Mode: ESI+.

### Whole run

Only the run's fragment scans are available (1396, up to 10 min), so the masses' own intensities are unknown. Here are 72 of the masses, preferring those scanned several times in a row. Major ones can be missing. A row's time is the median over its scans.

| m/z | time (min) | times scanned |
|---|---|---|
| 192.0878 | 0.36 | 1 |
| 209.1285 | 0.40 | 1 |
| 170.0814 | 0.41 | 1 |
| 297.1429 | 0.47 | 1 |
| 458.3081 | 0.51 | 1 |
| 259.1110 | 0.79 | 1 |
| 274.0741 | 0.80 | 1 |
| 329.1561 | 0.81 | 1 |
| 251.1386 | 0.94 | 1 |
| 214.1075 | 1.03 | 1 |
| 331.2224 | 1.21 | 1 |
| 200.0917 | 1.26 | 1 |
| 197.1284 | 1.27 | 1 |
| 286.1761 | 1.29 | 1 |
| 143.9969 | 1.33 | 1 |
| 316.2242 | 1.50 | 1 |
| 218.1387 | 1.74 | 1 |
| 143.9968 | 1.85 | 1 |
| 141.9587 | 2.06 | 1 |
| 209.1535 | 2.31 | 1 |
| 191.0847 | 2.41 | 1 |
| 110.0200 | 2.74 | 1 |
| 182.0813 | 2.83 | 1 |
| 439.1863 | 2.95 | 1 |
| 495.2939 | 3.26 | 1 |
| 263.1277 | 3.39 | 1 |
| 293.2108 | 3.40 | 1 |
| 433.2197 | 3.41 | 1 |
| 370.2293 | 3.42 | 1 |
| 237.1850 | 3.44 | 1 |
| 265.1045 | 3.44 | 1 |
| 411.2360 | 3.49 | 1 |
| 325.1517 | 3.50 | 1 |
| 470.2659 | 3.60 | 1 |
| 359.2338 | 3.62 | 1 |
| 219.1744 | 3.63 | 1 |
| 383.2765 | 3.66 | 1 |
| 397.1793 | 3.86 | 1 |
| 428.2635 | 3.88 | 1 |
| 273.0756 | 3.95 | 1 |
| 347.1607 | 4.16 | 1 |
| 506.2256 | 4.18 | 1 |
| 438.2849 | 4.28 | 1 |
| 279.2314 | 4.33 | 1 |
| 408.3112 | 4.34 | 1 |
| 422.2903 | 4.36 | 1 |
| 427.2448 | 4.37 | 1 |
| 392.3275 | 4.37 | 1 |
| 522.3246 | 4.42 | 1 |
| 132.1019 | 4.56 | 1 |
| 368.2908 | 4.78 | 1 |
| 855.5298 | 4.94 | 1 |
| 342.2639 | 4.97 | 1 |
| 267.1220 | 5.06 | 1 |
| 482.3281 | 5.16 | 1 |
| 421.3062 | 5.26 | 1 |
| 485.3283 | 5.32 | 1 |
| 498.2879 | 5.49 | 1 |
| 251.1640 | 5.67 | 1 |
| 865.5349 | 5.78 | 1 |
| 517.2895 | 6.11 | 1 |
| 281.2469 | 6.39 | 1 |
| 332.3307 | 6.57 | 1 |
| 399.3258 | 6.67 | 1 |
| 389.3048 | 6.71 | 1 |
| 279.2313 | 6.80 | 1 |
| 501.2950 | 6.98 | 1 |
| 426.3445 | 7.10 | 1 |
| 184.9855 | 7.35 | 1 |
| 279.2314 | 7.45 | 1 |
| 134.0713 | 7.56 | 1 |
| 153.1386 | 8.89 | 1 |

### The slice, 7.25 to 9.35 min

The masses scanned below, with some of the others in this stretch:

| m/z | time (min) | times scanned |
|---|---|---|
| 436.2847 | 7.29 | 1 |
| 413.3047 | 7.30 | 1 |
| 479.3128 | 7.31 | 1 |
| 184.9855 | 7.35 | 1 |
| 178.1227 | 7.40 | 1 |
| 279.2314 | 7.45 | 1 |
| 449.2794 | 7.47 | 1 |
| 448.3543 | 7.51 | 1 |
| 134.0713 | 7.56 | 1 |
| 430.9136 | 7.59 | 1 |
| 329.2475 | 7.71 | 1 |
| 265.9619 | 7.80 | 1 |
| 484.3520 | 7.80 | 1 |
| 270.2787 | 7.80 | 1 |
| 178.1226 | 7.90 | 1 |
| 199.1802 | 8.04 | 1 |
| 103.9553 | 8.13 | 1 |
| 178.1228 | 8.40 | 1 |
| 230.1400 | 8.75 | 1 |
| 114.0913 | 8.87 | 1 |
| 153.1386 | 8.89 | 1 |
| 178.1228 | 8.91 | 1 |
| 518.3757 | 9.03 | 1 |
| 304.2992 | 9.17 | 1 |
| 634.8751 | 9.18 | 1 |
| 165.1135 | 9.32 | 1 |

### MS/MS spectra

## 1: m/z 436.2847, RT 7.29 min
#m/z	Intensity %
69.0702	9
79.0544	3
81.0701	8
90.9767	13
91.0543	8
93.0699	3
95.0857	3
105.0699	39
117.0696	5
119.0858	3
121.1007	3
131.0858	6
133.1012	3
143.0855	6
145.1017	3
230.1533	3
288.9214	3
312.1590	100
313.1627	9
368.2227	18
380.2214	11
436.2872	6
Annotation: Ion C28H38NO3+, likely [M+H]+ of C28H37NO3; structure open. (p = 0.94).
Peaks: 436.2872 C28H38NO3+ (precursor) | 380.2214 C24H30NO3+ (loss of C4H8) | 368.2227 C23H30NO3+ (loss of C5H8) | 312.1590 C19H22NO3+ (loss of C9H16) | 143.0855 C11H11+ | 131.0858 C10H11+ | 117.0696 C9H9+ | 105.0699 C8H9+ | 91.0543 C7H7+ | 81.0701 C6H9+ | 69.0702 C5H9+

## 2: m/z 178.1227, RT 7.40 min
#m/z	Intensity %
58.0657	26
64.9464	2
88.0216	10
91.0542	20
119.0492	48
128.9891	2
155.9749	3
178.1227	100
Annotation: Composition C11H16NO+; not identified further. (p = 1.00).
Candidates for C11H16NO [M]+, with the chance of each: (3-formylphenyl)methyl-trimethylazanium, C[N+](C)(C)Cc1cccc(C=O)c1: 0.34 | (2-formylphenyl)methyl-trimethylazanium, C[N+](C)(C)Cc1ccccc1C=O: 0.27 | trimethyl(phenacyl)azanium, C[N+](C)(C)CC(=O)c1ccccc1: 0.16 | (4-formylphenyl)methyl-trimethylazanium, C[N+](C)(C)Cc1ccc(C=O)cc1: 0.04 | none of these: 0.19
Peaks: 178.1227 C11H16NO+ (precursor) | 119.0492 C8H7O+ (loss of C3H9N) | 91.0542 C7H7+ (loss of C4H9NO) | 58.0657 C3H8N+ (loss of C8H8O)

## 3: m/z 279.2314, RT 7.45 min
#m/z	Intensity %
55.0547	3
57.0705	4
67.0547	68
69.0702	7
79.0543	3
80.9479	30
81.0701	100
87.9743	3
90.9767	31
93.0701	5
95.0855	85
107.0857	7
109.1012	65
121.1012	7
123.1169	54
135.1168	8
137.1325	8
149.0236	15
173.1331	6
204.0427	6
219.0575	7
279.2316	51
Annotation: Composition C18H31O2+; not identified further. (p = 1.00).
Peaks: 279.2316 C18H31O2+ (precursor) | 137.1325 C10H17+ (loss of C8H14O2) | 135.1168 C10H15+ (loss of C8H16O2) | 123.1169 C9H15+ (loss of C9H16O2) | 121.1012 C9H13+ (loss of C9H18O2) | 109.1012 C8H13+ (loss of C10H18O2) | 107.0857 C8H11+ (loss of C10H20O2) | 95.0855 C7H11+ (loss of C11H20O2) | 93.0701 C7H9+ (loss of C11H22O2) | 81.0701 C6H9+ (loss of C12H22O2) | 69.0702 C5H9+ | 67.0547 C5H7+

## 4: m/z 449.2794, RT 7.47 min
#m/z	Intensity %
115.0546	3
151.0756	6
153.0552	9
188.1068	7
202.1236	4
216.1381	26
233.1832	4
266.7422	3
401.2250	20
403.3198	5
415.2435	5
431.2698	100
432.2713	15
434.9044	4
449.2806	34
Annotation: Composition C28H37N2O3+; not identified further. (p = 1.00).
Peaks: 449.2806 C28H37N2O3+ (precursor) | 431.2698 C28H35N2O2+ (loss of H2O) | 216.1381 C14H18NO+ | 202.1236 C13H16NO+ | 188.1068 C12H14NO+ | 153.0552 C8H9O3+ | 151.0756 C9H11O2+

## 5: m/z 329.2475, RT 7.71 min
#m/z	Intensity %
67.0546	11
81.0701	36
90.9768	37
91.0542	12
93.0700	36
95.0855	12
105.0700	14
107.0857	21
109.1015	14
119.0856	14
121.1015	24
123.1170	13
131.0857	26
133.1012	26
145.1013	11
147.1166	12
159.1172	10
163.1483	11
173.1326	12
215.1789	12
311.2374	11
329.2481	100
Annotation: Composition C22H33O2+; not identified further. (p = 1.00).
Peaks: 329.2481 C22H33O2+ (precursor) | 311.2374 C22H31O+ (loss of H2O) | 215.1789 C16H23+ (loss of C6H10O2) | 173.1326 C13H17+ (loss of C9H16O2) | 163.1483 C12H19+ (loss of C10H14O2) | 159.1172 C12H15+ (loss of C10H18O2) | 147.1166 C11H15+ (loss of C11H18O2) | 145.1013 C11H13+ (loss of C11H20O2) | 133.1012 C10H13+ (loss of C12H20O2) | 131.0857 C10H11+ (loss of C12H22O2) | 123.1170 C9H15+ | 121.1015 C9H13+ | 119.0856 C9H11+ | 109.1015 C8H13+ | 107.0857 C8H11+ | 105.0700 C8H9+ | 95.0855 C7H11+ | 93.0700 C7H9+ | 91.0542 C7H7+ | 81.0701 C6H9+ | 67.0546 C5H7+

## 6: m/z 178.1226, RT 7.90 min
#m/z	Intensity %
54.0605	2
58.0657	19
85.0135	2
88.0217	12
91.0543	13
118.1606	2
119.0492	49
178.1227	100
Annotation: Composition C11H16NO+; not identified further. (p = 1.00).
Candidates for C11H16NO [M]+, with the chance of each: (3-formylphenyl)methyl-trimethylazanium, C[N+](C)(C)Cc1cccc(C=O)c1: 0.34 | (2-formylphenyl)methyl-trimethylazanium, C[N+](C)(C)Cc1ccccc1C=O: 0.27 | trimethyl(phenacyl)azanium, C[N+](C)(C)CC(=O)c1ccccc1: 0.16 | (4-formylphenyl)methyl-trimethylazanium, C[N+](C)(C)Cc1ccc(C=O)cc1: 0.04 | none of these: 0.19
Peaks: 178.1227 C11H16NO+ (precursor) | 119.0492 C8H7O+ (loss of C3H9N) | 91.0543 C7H7+ (loss of C4H9NO) | 58.0657 C3H8N+ (loss of C8H8O)

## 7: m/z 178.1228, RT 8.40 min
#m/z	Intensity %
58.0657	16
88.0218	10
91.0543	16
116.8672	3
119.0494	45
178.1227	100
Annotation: Composition C11H16NO+; not identified further. (p = 1.00). Class: Benzene and substituted derivatives.
Candidates for C11H16NO [M]+, with the chance of each: (3-formylphenyl)methyl-trimethylazanium, C[N+](C)(C)Cc1cccc(C=O)c1: 0.34 | (2-formylphenyl)methyl-trimethylazanium, C[N+](C)(C)Cc1ccccc1C=O: 0.27 | trimethyl(phenacyl)azanium, C[N+](C)(C)CC(=O)c1ccccc1: 0.16 | (4-formylphenyl)methyl-trimethylazanium, C[N+](C)(C)Cc1ccc(C=O)cc1: 0.04 | none of these: 0.19
Peaks: 178.1227 C11H16NO+ (precursor) | 119.0494 C8H7O+ (loss of C3H9N) | 91.0543 C7H7+ (loss of C4H9NO) | 58.0657 C3H8N+ (loss of C8H8O)

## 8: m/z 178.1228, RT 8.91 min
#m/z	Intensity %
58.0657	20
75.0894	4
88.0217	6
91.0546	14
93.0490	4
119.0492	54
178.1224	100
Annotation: Composition C11H16NO+; not identified further. (p = 1.00). Class: Benzene and substituted derivatives.
Candidates for C11H16NO [M]+, with the chance of each: (3-formylphenyl)methyl-trimethylazanium, C[N+](C)(C)Cc1cccc(C=O)c1: 0.34 | (2-formylphenyl)methyl-trimethylazanium, C[N+](C)(C)Cc1ccccc1C=O: 0.27 | trimethyl(phenacyl)azanium, C[N+](C)(C)CC(=O)c1ccccc1: 0.16 | (4-formylphenyl)methyl-trimethylazanium, C[N+](C)(C)Cc1ccc(C=O)cc1: 0.04 | none of these: 0.19
Peaks: 178.1224 C11H16NO+ (precursor) | 119.0492 C8H7O+ (loss of C3H9N) | 91.0546 C7H7+ (loss of C4H9NO) | 58.0657 C3H8N+ (loss of C8H8O)

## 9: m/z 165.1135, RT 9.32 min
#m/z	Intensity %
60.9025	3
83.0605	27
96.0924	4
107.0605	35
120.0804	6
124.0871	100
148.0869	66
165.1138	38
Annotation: Composition C8H13N4+; not identified further. (p = 1.00).
Peaks: 165.1138 C8H13N4+ (precursor) | 148.0869 C8H10N3+ (loss of NH3) | 124.0871 C6H10N3+ (loss of C2H3N) | 107.0605 C6H7N2+ (loss of C2H6N2) | 83.0605 C4H7N2+ (loss of C4H6N2)

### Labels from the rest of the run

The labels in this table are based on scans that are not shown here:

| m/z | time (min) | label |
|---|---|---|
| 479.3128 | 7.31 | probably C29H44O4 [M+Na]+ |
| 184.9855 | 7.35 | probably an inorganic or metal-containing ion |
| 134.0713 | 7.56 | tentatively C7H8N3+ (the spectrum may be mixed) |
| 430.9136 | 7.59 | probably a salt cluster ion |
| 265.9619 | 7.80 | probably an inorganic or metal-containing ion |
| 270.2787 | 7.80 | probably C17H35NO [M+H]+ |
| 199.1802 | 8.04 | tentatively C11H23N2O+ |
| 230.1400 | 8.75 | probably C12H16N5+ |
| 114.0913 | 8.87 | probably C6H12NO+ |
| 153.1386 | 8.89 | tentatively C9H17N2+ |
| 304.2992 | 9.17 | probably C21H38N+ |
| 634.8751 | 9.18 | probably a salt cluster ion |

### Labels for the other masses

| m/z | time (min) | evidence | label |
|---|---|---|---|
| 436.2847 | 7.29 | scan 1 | probably C28H37NO3 [M+H]+ |
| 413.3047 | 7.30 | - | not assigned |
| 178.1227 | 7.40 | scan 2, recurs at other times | C11H16NO+ (perhaps background, or a peak's tail) |
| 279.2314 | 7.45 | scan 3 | C18H31O2+ |
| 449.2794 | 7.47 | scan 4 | C28H37N2O3+ |
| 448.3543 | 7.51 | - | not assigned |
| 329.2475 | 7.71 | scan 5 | C22H33O2+ |
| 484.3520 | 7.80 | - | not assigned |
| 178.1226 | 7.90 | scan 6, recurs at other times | C11H16NO+ (perhaps background, or a peak's tail) |
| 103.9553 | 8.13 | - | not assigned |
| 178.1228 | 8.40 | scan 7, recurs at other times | C11H16NO+ (perhaps background, or a peak's tail) |
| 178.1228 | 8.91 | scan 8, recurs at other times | C11H16NO+ (perhaps background, or a peak's tail) |
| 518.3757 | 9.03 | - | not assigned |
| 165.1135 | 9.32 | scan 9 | C8H13N4+ |